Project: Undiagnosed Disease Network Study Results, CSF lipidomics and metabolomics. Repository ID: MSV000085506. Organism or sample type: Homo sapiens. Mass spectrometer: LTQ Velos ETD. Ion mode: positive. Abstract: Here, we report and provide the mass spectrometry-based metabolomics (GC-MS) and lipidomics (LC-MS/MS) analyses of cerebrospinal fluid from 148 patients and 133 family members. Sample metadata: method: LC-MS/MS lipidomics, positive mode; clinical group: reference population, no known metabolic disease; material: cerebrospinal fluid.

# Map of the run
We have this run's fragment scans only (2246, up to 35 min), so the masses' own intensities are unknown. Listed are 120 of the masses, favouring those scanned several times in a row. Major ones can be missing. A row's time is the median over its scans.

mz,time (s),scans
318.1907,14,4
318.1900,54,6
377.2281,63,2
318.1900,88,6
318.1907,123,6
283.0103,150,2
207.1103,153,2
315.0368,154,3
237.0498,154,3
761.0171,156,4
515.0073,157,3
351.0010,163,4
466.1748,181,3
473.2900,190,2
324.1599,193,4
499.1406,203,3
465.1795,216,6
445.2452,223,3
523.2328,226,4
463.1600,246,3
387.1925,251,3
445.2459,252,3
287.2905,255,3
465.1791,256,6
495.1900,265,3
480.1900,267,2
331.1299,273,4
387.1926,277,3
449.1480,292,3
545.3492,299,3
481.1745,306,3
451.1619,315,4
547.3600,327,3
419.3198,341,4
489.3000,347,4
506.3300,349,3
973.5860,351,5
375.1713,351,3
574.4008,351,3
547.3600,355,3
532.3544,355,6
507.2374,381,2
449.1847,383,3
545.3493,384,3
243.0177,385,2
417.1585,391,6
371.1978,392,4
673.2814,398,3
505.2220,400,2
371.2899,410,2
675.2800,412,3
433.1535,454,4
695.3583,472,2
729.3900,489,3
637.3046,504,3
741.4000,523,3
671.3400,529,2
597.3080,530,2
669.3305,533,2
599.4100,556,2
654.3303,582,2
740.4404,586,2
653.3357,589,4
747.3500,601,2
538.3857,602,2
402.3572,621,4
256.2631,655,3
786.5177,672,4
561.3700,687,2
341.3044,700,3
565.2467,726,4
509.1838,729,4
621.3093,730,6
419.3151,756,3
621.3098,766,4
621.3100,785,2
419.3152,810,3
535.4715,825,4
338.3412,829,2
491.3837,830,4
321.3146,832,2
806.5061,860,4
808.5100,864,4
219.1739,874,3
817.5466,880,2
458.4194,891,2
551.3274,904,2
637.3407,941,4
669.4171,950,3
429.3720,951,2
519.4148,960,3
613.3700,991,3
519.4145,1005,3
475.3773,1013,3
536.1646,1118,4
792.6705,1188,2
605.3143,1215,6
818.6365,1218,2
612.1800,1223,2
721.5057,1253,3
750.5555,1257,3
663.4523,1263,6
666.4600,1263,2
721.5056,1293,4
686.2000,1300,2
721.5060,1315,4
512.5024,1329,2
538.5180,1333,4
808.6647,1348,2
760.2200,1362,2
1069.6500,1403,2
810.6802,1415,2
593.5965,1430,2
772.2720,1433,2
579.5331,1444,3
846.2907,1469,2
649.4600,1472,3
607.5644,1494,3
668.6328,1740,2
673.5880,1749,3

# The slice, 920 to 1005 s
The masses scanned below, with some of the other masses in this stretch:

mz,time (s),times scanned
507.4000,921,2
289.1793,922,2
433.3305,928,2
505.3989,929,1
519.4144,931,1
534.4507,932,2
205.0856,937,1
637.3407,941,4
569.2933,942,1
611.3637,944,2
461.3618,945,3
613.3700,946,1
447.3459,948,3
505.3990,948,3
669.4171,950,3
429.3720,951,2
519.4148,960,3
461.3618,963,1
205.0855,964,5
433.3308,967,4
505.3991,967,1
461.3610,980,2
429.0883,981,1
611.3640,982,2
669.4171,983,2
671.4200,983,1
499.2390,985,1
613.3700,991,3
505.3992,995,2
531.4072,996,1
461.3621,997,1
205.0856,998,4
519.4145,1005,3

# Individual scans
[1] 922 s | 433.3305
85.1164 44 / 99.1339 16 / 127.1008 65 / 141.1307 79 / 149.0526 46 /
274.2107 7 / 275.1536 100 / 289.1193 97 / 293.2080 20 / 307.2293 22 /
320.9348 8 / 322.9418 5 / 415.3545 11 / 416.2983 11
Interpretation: Ion formula probably C27H45O4+. This scan alone may not settle the call. Much of the strong signal is not assigned to this ion.

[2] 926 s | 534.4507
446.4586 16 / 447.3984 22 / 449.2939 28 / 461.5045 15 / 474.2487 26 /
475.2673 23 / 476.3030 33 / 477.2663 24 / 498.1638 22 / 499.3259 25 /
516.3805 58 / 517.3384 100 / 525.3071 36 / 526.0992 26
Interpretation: Ion formula probably C33H60NO4+. This scan alone may not settle the call. Much of the strong signal is not assigned to this ion.

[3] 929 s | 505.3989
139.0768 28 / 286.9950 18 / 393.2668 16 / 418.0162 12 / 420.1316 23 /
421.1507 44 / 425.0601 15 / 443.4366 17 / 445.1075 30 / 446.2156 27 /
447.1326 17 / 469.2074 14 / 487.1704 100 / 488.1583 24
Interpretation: Ion formula probably C30H53N2O4+. This scan alone may not settle the call. Much of the strong signal is not assigned to this ion.

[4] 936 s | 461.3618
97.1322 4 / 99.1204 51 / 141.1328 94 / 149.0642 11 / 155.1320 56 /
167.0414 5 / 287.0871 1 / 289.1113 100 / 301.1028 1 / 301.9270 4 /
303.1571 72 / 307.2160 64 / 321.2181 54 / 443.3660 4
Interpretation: The ion is C29H49O4+. This scan alone may not settle the call. Much of the strong signal is not assigned to this ion.

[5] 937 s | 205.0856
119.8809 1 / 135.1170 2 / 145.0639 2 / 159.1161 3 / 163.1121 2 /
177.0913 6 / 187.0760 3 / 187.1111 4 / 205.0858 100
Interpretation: Ion formula probably C12H13O3+.

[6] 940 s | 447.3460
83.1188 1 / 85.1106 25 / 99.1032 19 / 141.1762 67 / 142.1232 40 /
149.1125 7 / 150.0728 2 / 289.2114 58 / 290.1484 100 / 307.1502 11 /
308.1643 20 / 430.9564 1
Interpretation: Ion formula probably C28H47O4+. This scan alone may not settle the call. Much of the strong signal is not assigned to this ion.

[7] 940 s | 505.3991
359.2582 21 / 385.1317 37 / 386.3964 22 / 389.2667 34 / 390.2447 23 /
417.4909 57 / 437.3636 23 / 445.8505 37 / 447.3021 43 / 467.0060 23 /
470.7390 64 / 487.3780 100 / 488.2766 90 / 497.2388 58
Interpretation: Ion formula probably C30H53N2O4+. This scan alone may not settle the call. Much of the strong signal is not assigned to this ion.

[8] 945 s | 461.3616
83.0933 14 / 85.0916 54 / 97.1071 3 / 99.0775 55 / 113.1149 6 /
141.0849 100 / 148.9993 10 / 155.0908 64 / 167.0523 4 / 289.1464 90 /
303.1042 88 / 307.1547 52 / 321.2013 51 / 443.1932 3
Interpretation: Ion formula probably C29H49O4+. This scan alone may not settle the call. Much of the strong signal is not assigned to this ion.

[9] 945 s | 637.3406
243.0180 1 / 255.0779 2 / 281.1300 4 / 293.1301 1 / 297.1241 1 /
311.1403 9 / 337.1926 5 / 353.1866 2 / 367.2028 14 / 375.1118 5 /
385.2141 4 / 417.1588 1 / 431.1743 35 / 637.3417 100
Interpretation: Tentative formulas, best first: C34H55O7P2+, score 0.19.

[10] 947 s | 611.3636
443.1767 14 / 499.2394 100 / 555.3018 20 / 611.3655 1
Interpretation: Ion formula probably C40H52O3P+.
Ranked candidates for C40H51O3P [M+H]+: CC(C)(C)c1ccc(OP(Oc2ccc(-c3ccccc3)cc2)Oc2ccc(C(C)(C)C)cc2C(C)(C)C)c(C(C)(C)C)c1 (in silico) 0.10; not listed 0.90
Fragment ions: 611.3655: precursor; 555.3018: C36H44O3P+; 499.2394: C32H36O3P+; 443.1767: C28H28O3P+

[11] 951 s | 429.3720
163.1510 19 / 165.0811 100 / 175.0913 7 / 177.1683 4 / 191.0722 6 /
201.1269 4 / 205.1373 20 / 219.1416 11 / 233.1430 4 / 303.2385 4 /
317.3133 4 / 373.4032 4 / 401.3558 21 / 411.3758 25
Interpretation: The ion is C29H49O2+. This scan alone may not settle the call. Much of the strong signal is not assigned to this ion.

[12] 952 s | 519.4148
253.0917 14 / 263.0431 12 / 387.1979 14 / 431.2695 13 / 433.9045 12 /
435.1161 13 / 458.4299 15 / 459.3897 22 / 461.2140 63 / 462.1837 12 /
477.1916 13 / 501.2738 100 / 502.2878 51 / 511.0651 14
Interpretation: Ion formula probably C31H55N2O4+. This scan alone may not settle the call.

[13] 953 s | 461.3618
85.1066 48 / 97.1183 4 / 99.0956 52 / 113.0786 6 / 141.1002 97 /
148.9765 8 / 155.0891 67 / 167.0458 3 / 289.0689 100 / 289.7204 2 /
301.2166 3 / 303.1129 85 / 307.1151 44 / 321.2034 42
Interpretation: Ion formula probably C29H49O4+. This scan alone may not settle the call. Much of the strong signal is not assigned to this ion.

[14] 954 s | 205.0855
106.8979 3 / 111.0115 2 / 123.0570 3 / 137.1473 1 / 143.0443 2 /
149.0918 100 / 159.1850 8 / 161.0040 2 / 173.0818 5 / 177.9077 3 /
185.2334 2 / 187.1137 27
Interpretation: Ion formula probably C12H13O3+. This scan alone may not settle the call. Much of the strong signal is not assigned to this ion.

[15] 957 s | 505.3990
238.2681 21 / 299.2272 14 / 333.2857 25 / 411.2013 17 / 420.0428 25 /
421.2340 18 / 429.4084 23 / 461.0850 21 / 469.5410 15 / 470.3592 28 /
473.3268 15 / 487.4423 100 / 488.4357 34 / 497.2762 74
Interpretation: Ion formula probably C30H53N2O4+. This scan alone may not settle the call.

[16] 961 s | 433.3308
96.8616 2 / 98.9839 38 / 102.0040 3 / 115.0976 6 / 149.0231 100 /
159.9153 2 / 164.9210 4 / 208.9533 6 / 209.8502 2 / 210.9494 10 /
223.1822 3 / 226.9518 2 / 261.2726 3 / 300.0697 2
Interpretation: Ion formula probably C27H45O4+.
Ranked candidates for C27H44O4 [M+H]+: 2-O-decyl 1-O-nonyl benzene-1,2-dicarboxylate, CCCCCCCCCCOC(=O)c1ccccc1C(=O)OCCCCCCCCC 0.16; not listed 0.84
Fragment ions: 149.0231: C8H5O3+

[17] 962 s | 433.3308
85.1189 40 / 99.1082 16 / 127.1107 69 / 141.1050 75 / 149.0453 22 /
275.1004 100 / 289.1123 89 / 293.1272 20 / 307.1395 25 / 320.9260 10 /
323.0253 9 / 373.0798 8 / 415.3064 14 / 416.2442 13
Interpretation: Ion formula probably C27H45O4+. Much of the strong signal is not assigned to this ion.

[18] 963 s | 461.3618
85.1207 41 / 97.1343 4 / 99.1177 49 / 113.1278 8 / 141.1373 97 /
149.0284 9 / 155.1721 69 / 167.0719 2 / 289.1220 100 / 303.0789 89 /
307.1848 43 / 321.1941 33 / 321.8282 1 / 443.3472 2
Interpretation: The ion is C29H49O4+. This scan alone may not settle the call. Much of the strong signal is not assigned to this ion.

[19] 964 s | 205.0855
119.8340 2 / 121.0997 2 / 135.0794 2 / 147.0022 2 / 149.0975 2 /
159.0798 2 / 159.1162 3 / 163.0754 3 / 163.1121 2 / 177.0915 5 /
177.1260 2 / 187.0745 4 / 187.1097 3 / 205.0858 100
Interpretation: Ion formula probably C12H13O3+.
Fragment ions: 205.0858: precursor; 187.0745: C12H11O2+; 177.0915: C11H13O2+; 163.0754: C10H11O2+; 159.0798: C11H11O+; 149.0975: C10H13O+; 135.0794: C9H11O+

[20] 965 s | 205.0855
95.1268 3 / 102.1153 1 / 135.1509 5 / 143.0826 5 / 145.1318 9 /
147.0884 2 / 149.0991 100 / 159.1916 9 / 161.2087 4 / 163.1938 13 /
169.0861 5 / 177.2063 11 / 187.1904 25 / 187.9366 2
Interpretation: Ion formula probably C12H13O3+. This scan alone may not settle the call. Much of the strong signal is not assigned to this ion.

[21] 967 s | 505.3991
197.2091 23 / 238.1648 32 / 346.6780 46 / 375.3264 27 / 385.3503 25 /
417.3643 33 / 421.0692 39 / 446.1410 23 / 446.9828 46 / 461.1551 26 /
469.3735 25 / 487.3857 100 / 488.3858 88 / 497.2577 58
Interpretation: Ion formula probably C30H53N2O4+. Much of the strong signal is not assigned to this ion.

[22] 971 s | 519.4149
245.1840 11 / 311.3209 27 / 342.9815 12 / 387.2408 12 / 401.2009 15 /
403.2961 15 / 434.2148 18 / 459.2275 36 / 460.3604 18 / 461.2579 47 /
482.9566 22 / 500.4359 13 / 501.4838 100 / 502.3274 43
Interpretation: Ion formula probably C31H55N2O4+. This scan alone may not settle the call. Much of the strong signal is not assigned to this ion.

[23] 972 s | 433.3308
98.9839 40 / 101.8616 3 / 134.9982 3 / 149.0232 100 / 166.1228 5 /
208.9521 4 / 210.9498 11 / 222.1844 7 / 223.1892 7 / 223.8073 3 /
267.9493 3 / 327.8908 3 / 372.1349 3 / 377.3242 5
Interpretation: Ion formula probably C27H45O4+.
Ranked candidates for C27H44O4 [M+H]+: 2-O-decyl 1-O-nonyl benzene-1,2-dicarboxylate, CCCCCCCCCCOC(=O)c1ccccc1C(=O)OCCCCCCCCC 0.16; not listed 0.84
Fragment ions: 149.0232: C8H5O3+

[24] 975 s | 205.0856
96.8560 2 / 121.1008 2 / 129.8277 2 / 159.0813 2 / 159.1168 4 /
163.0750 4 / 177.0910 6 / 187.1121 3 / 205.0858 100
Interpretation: The ion is C12H13O3+.
Fragment ions: 205.0858: precursor; 177.0910: C11H13O2+; 163.0750: C10H11O2+; 159.0813: C11H11O+; 121.1008: C9H13+

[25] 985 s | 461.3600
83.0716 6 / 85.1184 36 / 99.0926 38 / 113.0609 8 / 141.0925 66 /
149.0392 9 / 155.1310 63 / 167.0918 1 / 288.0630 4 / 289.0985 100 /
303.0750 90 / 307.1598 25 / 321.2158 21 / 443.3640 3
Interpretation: By mass alone: 141.0925 C8H13O2+, 113.0609 C6H9O2+, 99.0926 C5H11N2+.

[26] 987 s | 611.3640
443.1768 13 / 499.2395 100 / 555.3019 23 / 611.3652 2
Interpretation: Ion formula probably C40H52O3P+.
Ranked candidates for C40H51O3P [M+H]+: CC(C)(C)c1ccc(OP(Oc2ccc(-c3ccccc3)cc2)Oc2ccc(C(C)(C)C)cc2C(C)(C)C)c(C(C)(C)C)c1 (in silico) 0.10; not listed 0.90
Fragment ions: 611.3652: precursor; 555.3019: C36H44O3P+; 499.2395: C32H36O3P+; 443.1768: C28H28O3P+

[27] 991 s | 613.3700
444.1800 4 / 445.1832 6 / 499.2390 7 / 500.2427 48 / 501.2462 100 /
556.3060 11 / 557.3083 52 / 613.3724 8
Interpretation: Neutral losses: C4H8 to 557.3083. Tentative formulas, best first: C34H54NaO8+, score 0.09.

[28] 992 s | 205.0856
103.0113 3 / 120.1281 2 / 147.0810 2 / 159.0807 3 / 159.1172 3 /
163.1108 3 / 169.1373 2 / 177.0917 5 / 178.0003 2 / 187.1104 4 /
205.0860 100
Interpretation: The ion is C12H13O3+.

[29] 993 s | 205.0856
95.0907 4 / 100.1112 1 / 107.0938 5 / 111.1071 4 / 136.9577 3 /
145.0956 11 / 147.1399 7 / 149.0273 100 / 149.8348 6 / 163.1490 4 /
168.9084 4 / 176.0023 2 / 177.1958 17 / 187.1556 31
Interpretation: Ion formula probably C12H13O3+. May be an in-source fragment. Much of the strong signal is not assigned to this ion.

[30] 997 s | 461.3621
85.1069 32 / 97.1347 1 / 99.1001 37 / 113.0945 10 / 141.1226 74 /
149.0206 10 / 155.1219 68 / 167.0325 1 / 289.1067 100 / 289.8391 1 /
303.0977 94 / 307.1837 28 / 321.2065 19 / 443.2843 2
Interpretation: The ion is C29H49O4+. This scan alone may not settle the call. Much of the strong signal is not assigned to this ion.

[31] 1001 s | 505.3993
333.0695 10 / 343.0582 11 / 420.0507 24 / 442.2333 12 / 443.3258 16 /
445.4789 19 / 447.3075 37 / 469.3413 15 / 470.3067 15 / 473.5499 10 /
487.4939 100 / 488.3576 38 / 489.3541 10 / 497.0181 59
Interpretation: Ion formula probably C30H53N2O4+. This scan alone may not settle the call. Much of the strong signal is not assigned to this ion.

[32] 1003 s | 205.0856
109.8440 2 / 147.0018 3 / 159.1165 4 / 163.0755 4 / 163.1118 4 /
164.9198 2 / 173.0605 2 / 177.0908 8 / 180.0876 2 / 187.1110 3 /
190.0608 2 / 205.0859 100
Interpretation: The ion is C12H13O3+. This scan alone may not settle the call.

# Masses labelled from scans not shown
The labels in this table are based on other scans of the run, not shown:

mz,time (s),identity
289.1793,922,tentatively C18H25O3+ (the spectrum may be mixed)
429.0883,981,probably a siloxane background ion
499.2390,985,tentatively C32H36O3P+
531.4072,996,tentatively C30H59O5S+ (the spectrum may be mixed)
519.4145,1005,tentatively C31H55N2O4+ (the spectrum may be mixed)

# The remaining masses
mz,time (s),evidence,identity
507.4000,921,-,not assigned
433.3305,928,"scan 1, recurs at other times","tentatively C27H45O4+ (the spectrum may be mixed) (perhaps background, or a peak's tail)"
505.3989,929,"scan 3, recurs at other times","tentatively C30H53N2O4+ (the spectrum may be mixed) (perhaps background, or a peak's tail)"
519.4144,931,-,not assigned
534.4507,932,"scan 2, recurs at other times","tentatively C33H60NO4+ (the spectrum may be mixed) (perhaps background, or a peak's tail)"
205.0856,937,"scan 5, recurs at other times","tentatively C12H13O3+ (perhaps background, or a peak's tail)"
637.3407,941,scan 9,not assigned
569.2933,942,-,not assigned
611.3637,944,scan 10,tentatively C40H52O3P+
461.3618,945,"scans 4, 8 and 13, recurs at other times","probably C29H49O4+ (the spectrum may be mixed) (perhaps background, or a peak's tail)"
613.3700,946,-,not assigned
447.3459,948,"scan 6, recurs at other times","tentatively C28H47O4+ (the spectrum may be mixed) (perhaps background, or a peak's tail)"
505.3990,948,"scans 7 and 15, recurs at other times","tentatively C30H53N2O4+ (the spectrum may be mixed) (perhaps background, or a peak's tail)"
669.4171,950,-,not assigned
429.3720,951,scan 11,probably C29H49O2+ (the spectrum may be mixed)
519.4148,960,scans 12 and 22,tentatively C31H55N2O4+
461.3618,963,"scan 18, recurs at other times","probably C29H49O4+ (the spectrum may be mixed) (perhaps background, or a peak's tail)"
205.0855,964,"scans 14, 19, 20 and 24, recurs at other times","tentatively C12H13O3+ (the spectrum may be mixed) (perhaps background, or a peak's tail)"
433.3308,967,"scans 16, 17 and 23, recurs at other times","tentatively C27H45O4+ (perhaps background, or a peak's tail)"
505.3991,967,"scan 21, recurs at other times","tentatively C30H53N2O4+ (the spectrum may be mixed) (perhaps background, or a peak's tail)"
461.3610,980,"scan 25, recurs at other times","not assigned (perhaps background, or a peak's tail)"
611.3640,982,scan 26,tentatively C40H52O3P+
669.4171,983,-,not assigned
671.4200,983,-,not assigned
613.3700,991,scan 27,not assigned
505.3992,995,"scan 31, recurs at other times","tentatively C30H53N2O4+ (the spectrum may be mixed) (perhaps background, or a peak's tail)"
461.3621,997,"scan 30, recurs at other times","probably C29H49O4+ (the spectrum may be mixed) (perhaps background, or a peak's tail)"
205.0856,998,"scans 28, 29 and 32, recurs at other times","probably C12H13O3+ (perhaps background, or a peak's tail)"